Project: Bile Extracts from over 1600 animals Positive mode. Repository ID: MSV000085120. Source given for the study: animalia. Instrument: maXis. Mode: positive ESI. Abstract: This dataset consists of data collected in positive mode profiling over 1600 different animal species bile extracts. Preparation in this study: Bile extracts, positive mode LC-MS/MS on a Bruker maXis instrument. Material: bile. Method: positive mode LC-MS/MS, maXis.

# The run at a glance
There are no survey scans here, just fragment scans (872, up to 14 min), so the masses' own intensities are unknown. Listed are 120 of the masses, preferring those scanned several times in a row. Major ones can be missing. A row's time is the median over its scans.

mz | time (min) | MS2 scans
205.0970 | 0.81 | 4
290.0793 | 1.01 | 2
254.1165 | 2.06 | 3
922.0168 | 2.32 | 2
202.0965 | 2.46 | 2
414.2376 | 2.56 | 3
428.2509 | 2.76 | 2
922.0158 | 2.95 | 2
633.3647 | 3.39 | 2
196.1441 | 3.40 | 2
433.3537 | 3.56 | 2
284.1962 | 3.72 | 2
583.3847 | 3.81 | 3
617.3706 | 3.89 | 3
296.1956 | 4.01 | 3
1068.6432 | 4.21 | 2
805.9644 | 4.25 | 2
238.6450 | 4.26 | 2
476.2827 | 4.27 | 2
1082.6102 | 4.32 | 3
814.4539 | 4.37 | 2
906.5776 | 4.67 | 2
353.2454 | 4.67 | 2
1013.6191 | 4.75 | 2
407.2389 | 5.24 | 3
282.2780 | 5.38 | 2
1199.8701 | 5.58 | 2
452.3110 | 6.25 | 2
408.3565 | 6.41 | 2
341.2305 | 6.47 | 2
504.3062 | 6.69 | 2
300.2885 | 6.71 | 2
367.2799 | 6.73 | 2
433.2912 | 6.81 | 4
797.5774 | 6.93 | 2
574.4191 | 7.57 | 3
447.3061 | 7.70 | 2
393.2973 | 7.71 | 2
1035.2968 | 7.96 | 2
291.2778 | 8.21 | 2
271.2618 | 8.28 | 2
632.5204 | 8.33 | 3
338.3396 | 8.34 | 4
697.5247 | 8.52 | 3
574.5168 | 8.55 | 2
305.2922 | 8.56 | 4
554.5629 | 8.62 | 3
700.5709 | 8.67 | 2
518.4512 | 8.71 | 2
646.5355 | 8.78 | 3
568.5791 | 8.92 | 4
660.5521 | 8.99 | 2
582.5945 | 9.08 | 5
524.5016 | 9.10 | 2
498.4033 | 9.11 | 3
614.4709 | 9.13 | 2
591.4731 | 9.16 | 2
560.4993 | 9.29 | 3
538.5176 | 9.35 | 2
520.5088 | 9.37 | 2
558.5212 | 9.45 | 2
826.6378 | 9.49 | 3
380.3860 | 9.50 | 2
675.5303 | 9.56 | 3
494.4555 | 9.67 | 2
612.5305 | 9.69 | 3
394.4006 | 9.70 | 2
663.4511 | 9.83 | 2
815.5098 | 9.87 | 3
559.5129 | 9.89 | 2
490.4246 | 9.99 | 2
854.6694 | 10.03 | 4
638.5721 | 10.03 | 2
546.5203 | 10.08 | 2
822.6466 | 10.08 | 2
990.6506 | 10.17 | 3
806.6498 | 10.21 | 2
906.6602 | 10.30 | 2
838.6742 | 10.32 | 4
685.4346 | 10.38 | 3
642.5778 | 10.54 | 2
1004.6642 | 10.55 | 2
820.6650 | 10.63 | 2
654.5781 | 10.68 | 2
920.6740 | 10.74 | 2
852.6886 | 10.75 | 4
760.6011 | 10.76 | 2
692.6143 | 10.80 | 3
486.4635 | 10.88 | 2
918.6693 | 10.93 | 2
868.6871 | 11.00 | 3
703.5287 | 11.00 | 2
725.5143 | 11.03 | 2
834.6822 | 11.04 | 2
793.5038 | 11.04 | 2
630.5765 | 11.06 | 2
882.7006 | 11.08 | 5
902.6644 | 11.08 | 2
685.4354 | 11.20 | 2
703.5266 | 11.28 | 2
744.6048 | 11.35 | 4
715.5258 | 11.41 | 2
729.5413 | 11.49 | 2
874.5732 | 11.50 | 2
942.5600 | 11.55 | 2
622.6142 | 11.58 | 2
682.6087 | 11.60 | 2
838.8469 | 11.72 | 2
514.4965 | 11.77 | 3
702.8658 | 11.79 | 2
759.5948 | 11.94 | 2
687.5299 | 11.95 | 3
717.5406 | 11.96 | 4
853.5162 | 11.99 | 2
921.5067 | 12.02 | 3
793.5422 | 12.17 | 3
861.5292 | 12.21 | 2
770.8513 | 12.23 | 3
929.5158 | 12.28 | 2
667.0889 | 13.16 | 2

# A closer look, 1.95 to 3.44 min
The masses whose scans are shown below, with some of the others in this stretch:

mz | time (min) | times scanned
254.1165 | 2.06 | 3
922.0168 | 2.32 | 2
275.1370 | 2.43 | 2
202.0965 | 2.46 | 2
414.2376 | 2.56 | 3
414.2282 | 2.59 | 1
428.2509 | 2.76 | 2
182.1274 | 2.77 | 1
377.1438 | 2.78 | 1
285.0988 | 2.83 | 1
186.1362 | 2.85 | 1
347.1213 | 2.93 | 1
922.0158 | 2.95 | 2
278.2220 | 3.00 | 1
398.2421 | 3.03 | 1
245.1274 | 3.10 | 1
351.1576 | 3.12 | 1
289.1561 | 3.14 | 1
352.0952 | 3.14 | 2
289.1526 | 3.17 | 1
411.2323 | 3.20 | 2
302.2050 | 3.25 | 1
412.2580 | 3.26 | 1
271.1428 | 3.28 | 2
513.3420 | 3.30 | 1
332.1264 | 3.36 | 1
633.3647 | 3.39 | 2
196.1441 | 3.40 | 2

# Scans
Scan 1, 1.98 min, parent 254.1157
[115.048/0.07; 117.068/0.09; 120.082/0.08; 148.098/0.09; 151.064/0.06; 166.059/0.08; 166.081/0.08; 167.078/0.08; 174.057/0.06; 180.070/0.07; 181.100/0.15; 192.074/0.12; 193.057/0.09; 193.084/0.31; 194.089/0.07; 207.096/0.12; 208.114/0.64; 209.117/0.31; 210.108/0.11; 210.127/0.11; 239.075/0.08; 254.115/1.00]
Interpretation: Tentative composition C16H16NO2+.

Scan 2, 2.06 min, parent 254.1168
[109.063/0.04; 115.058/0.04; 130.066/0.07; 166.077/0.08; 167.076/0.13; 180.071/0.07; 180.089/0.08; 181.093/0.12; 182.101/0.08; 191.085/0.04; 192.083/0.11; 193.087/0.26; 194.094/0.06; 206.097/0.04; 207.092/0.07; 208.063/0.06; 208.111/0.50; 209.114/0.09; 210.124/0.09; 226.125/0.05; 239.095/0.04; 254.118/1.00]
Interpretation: Likely formula C16H15NO2 ([M+H]+, ion C16H16NO2+).

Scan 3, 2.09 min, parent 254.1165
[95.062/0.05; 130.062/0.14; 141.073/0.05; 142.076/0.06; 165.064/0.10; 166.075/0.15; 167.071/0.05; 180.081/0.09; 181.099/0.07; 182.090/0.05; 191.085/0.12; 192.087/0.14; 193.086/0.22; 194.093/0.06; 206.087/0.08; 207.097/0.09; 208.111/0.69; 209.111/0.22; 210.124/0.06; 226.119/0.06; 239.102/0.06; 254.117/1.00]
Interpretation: Likely formula C16H15NO2 ([M+H]+, ion C16H16NO2+). Confidence 0.81.
Assigned peaks: 180.081 C13H10N+ (C3H6O2 lost); 191.085 C15H11+ (CH5NO2 lost); 193.086 C14H11N+•; 208.111 C15H14N+ (CH2O2 lost); 254.117 precursor

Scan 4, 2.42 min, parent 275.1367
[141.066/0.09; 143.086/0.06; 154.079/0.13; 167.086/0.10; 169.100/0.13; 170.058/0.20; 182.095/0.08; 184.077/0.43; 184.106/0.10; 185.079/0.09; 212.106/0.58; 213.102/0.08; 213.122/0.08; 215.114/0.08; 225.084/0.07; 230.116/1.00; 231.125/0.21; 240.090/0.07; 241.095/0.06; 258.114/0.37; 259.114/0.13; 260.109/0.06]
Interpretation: Neutral losses: CH3NO to 230.116. Fragments with one fitting formula: 169.100 C13H13+. No formula scored well. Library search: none.

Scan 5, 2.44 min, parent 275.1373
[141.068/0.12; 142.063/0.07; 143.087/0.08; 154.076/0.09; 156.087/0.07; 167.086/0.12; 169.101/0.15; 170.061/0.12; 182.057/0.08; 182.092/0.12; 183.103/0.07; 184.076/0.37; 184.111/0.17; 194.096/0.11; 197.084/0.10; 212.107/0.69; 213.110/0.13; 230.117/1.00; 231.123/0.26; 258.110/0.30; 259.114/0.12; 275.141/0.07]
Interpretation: Best formula C15H18N2O3 as [M+H]+; not identified further.
Assigned peaks: 142.063 C10H8N+ (C5H11NO3 lost); 167.086 C13H11+ (C2H8N2O3 lost); 169.101 C13H13+ (C2H6N2O3 lost); 182.092 C10H14O3+•; 184.076 C12H10NO+ (C3H9NO2 lost); 184.111 C13H14N+ (C2H5NO3 lost); 194.096 C14H12N+; 212.107 C14H14NO+ (CH5NO2 lost); 230.117 C14H16NO2+ (CH3NO lost); 258.110 C15H16NO3+ (NH3 lost); 275.141 precursor

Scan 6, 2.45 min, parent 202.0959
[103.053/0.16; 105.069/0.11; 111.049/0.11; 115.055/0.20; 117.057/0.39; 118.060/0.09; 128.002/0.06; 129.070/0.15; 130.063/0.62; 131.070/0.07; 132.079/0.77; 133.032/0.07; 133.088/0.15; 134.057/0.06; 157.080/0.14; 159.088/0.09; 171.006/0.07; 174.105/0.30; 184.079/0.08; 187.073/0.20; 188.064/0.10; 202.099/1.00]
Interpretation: Fragments with one fitting formula: 129.070 C10H9+, 105.069 C8H9+. No formula scored well. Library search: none.

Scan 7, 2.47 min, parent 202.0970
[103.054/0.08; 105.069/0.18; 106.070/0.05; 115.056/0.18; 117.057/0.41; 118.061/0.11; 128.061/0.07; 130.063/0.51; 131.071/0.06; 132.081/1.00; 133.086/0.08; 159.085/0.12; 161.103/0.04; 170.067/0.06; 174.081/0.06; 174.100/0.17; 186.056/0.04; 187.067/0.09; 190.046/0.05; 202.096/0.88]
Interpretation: Tentative composition C11H12N3O+. This scan alone may not settle the call. Confidence 0.76.
Assigned peaks: 103.054 C8H7+ (C3H5N3O lost); 105.069 C8H9+ (C3H3N3O lost); 117.057 C8H7N+•; 132.081 C9H10N+ (C2H2N2O lost); 202.096 precursor

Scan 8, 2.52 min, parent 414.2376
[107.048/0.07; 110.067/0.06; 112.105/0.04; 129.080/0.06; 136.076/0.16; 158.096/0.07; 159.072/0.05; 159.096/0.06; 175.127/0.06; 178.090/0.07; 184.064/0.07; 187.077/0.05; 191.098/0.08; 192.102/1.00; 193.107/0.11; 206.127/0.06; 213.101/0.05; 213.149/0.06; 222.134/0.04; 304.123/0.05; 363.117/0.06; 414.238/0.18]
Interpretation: Likely formula C23H31N3O4 ([M+H]+, ion C23H32N3O4+). Confidence 0.84.
Assigned peaks: 107.048 C7H7O+; 136.076 C8H10NO+; 158.096 C11H12N+; 192.102 C11H14NO2+; 206.127 C11H16N3O+; 213.101 C13H13N2O+; 213.149 C12H21O3+; 414.238 precursor

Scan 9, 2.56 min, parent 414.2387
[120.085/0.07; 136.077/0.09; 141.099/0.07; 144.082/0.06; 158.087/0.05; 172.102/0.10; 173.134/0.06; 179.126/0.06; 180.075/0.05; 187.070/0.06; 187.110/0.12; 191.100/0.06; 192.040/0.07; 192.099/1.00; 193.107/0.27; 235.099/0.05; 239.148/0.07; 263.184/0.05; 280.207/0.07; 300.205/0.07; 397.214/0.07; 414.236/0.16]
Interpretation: Tentative composition C23H32N3O4+. This scan alone may not settle the call.

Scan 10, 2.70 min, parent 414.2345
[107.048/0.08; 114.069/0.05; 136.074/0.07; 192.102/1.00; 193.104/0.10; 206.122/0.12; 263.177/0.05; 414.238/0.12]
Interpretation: Tentative composition C23H32N3O4+. This scan alone may not settle the call. Confidence 0.71.
Assigned peaks: 192.102 C11H14NO2+; 263.177 C20H23+ (C3H9N3O4 lost); 414.238 precursor

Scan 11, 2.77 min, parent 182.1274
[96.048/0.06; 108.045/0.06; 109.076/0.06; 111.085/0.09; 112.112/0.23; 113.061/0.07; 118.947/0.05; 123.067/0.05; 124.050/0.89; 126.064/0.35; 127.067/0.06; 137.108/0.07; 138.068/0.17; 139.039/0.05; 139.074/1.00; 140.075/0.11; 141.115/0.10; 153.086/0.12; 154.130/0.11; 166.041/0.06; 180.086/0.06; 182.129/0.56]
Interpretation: Tentative composition C9H16N3O+. The call may need more than this one scan. Confidence 0.77.
Assigned peaks: 108.045 C6H6NO+ (C3H10N2 lost); 109.076 C6H9N2+ (C3H7NO lost); 112.112 C7H14N+ (C2H2N2O lost); 124.050 C5H6N3O+ (C4H10 lost); 139.074 C6H9N3O+•; 182.129 precursor

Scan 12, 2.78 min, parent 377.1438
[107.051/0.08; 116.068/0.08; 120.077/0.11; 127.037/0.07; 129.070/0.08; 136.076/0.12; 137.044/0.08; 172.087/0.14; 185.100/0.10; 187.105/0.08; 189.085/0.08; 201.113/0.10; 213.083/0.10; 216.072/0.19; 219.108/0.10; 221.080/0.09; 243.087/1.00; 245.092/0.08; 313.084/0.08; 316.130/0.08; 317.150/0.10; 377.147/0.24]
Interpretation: [M+H]+ of C17H20N4O6; best candidate, uncertain: Riboflavin, Cc1cc2nc3c(=O)[nH]c(=O)nc-3n(CC(O)C(O)C(O)CO)c2cc1C. Confidence 0.56. Class: Pteridines and derivatives.
Assigned peaks: 120.077 C3H10N3O2+; 129.070 C10H9+; 136.076 C8H10NO+; 137.044 C4H9O5+; 172.087 C10H10N3+; 189.085 C7H13N2O4+ (C10H8N2O2 lost); 201.113 C11H13N4+ (C6H8O6 lost); 213.083 C4H13N4O6+ (C13H8 lost); 216.072 C8H12N2O5+•; 219.108 C7H15N4O4+ (C10H6O2 lost); 221.080 C12H13O4+ (C5H8N4O2 lost); 243.087 C12H11N4O2+ (C5H10O4 lost); 316.130 C16H18N3O4+ (CH3NO2 lost); 377.147 precursor
Chance of each structure for C17H20N4O6 [M+H]+: 56% Riboflavin, Cc1cc2nc3c(=O)[nH]c(=O)nc-3n(CC(O)C(O)C(O)CO)c2cc1C; 9% Cc1ccc2c(nc3c(=O)[nH]c(=O)nc-3n2CC(O)C(O)C(O)CO)c1C; 35% other

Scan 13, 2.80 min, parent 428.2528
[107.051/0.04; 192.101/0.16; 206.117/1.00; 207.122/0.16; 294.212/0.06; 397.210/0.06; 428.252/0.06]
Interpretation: Ion formula C24H34N3O4+; adduct and structure open. Confidence 0.97. Class: Benzene and substituted derivatives.
Assigned peaks: 192.101 C11H14NO2+; 206.117 C12H16NO2+; 397.210 C23H29N2O4+ (CH5N lost); 428.252 precursor

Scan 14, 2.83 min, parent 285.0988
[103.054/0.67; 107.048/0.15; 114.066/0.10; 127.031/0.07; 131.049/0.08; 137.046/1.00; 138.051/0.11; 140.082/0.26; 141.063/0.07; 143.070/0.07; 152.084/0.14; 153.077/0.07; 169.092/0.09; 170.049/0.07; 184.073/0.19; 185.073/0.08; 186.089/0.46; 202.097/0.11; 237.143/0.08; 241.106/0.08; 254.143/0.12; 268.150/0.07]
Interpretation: Likely formula C14H12N4O3 ([M+H]+, ion C14H13N4O3+). This scan alone may not settle the call. Confidence 0.75.
Assigned peaks: 103.054 C8H7+ (C6H6N4O3 lost); 107.048 C7H7O+ (C7H6N4O2 lost); 114.066 C4H8N3O+ (C10H5NO2 lost); 131.049 C9H7O+ (C5H6N4O2 lost); 137.046 C5H5N4O+ (C9H8O2 lost); 153.077 C6H9N4O+ (C8H4O2 lost); 186.089 C10H10N4+•; 202.097 C11H12N3O+ (C3HNO2 lost); 241.106 C13H13N4O+ (CO2 lost)

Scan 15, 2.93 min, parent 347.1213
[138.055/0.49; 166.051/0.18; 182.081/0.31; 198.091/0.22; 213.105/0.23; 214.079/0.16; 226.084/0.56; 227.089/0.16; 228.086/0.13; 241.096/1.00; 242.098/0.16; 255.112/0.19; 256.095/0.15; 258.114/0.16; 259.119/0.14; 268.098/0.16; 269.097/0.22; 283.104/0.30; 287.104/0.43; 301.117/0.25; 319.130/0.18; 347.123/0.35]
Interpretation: Likely formula C17H18N2O6 ([M+H]+, ion C17H19N2O6+). This scan alone may not settle the call. Confidence 0.76.
Assigned peaks: 138.055 C7H8NO2+; 182.081 C9H12NO3+ (C8H7NO3 lost); 198.091 C13H12NO+ (C4H7NO5 lost); 226.084 C11H14O5+•; 241.096 C14H13N2O2+ (C3H6O4 lost); 255.112 C15H15N2O2+ (C2H4O4 lost); 256.095 C15H14NO3+ (C2H5NO3 lost); 283.104 C13H17NO6+•; 301.117 C16H17N2O4+ (CH2O2 lost); 347.123 precursor

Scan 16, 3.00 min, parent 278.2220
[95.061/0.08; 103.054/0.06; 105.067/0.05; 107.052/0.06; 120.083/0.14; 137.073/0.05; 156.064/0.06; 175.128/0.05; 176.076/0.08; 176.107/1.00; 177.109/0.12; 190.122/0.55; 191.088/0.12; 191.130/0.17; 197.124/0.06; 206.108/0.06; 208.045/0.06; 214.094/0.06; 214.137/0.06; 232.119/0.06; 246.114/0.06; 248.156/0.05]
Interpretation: Fragments with one fitting formula: 103.054 C8H7+, 95.061 C5H7N2+. Formula candidates: C16H28N3O+ 0.19. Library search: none.

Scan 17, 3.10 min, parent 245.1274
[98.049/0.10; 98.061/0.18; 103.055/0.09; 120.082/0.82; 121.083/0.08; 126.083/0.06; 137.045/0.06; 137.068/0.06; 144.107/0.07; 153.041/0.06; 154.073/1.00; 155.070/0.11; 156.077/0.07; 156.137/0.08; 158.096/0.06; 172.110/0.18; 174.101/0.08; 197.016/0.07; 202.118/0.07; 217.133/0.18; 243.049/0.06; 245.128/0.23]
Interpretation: Likely formula C14H16N2O2 ([M+H]+, ion C14H17N2O2+).

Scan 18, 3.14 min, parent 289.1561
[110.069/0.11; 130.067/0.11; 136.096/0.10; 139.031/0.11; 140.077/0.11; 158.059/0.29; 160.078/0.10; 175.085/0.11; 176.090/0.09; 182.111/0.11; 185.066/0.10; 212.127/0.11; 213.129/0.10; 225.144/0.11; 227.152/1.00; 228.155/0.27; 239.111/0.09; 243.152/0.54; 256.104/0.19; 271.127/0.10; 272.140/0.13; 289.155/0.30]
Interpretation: Tentative composition C16H21N2O3+. This scan alone may not settle the call.

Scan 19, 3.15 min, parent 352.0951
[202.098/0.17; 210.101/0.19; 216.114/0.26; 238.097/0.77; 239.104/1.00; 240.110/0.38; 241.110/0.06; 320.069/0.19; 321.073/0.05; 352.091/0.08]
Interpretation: Neutral losses: CH4O to 320.069. Formula candidates: C15H18N3O5S+ 0.78. The first would be C15H17N3O5S as [M+H]+. Under C15H18N3O5S+: peaks explained: 320.069 C14H14N3O4S+, 238.097 C14H12N3O+, 210.101 C13H12N3+, 202.098 C11H12N3O+. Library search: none.

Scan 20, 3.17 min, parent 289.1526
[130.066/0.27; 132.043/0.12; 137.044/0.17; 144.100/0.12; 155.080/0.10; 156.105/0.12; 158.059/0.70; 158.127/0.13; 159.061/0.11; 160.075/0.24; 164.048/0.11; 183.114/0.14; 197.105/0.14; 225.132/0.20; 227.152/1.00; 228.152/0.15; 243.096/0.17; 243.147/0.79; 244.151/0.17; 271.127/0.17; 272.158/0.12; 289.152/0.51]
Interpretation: Tentative composition C16H21N2O3+.

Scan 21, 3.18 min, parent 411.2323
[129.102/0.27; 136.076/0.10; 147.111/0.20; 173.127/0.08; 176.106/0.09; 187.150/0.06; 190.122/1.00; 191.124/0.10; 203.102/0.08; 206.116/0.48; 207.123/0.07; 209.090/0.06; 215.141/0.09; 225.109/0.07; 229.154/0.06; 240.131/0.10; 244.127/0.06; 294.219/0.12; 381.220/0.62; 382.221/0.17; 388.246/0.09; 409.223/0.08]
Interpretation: Fragments with one fitting formula: 136.076 C8H10NO+. No formula scored well. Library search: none.

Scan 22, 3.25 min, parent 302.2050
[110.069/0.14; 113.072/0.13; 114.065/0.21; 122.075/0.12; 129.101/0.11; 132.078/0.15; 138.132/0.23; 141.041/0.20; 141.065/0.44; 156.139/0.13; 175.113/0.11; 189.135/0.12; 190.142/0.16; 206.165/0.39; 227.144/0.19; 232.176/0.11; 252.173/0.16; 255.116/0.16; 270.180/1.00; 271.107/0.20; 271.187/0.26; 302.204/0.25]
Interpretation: Neutral losses: CH4O to 270.180. Fragments with one fitting formula: 114.065 C4H8N3O+. No formula scored well. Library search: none.

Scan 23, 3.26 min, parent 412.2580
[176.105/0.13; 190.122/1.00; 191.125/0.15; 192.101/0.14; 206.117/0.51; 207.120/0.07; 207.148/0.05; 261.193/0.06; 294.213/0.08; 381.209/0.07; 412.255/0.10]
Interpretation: Tentative composition C24H34N3O3+. Confidence 0.56.
Assigned peaks: 190.122 C12H16NO+; 192.101 C11H14NO2+; 206.117 C12H16NO2+; 207.148 C12H19N2O+; 412.255 precursor

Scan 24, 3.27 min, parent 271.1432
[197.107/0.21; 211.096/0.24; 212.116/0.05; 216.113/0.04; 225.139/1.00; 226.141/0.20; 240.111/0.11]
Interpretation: Neutral losses: CH2O2 to 225.139. Formula candidates: C16H19N2O2+ 0.92. The first would be C16H18N2O2 as [M+H]+. Under C16H19N2O2+: fragment formulas: 225.139 C15H17N2+, 197.107 C13H13N2+. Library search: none.

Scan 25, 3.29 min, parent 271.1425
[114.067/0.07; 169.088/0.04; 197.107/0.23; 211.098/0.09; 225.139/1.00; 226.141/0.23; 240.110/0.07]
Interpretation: Ion formula C16H19N2O2+; adduct and structure open. Confidence 0.95.
Assigned peaks: 197.107 C13H13N2+ (C3H6O2 lost); 225.139 C15H17N2+ (CH2O2 lost)

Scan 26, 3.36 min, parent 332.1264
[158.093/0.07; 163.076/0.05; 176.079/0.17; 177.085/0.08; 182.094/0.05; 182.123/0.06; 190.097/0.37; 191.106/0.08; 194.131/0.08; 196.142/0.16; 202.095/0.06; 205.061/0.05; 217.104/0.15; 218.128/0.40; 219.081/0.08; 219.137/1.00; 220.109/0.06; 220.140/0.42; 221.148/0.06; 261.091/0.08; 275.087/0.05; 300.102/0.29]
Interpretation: Formula candidates: C13H22N3O5S+ 0.12. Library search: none.

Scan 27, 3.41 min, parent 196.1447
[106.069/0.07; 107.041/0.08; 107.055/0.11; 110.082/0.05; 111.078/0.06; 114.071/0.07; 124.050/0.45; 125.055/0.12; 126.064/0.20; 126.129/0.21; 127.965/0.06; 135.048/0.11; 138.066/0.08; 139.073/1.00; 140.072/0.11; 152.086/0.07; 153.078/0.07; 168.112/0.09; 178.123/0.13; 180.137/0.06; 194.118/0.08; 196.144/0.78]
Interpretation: Likely formula C10H17N3O ([M+H]+, ion C10H18N3O+). This scan alone may not settle the call. Confidence 0.86.
Assigned peaks: 124.050 C5H6N3O+ (C5H12 lost); 138.066 C6H8N3O+ (C4H10 lost); 139.073 C6H9N3O+•; 168.112 C8H14N3O+ (C2H4 lost); 196.144 precursor
Chance of each structure for C10H17N3O [M+H]+: 14% CCCCCC=C1C(=O)NC(=N)N1C (in silico); 5% 4-[[methyl(pentyl)amino]methylidene]-1H-imidazol-5-one, CCCCCN(C)C=C1N=CNC1=O; 3% 2-amino-4-methyl-5-(3-methylbutyl)-1H-pyrimidin-6-one, Cc1nc(N)[nH]c(=O)c1CCC(C)C; 78% other

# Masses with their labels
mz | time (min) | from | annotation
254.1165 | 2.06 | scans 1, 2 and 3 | probably C16H15NO2 [M+H]+
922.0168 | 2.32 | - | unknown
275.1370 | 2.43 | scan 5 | probably C15H18N2O3 [M+H]+
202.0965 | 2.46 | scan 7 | tentatively C11H12N3O+
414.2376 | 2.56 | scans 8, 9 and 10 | probably C23H31N3O4 [M+H]+
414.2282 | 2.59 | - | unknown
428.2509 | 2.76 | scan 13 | C24H34N3O4+
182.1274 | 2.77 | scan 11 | tentatively C9H16N3O+
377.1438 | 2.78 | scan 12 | tentatively Riboflavin, C17H20N4O6 [M+H]+
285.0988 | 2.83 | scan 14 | probably C14H12N4O3 [M+H]+
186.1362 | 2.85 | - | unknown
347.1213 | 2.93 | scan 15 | probably C17H18N2O6 [M+H]+
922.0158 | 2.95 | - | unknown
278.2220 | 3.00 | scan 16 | unknown
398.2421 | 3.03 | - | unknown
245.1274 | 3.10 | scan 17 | probably C14H16N2O2 [M+H]+
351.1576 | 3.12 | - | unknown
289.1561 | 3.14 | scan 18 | tentatively C16H21N2O3+
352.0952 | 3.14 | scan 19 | unknown
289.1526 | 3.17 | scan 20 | tentatively C16H21N2O3+
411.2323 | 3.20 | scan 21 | unknown
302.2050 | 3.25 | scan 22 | unknown
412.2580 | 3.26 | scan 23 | tentatively C24H34N3O3+
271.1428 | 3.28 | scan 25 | C16H19N2O2+
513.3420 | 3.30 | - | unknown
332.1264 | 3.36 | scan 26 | unknown
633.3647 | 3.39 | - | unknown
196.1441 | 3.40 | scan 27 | probably C10H17N3O [M+H]+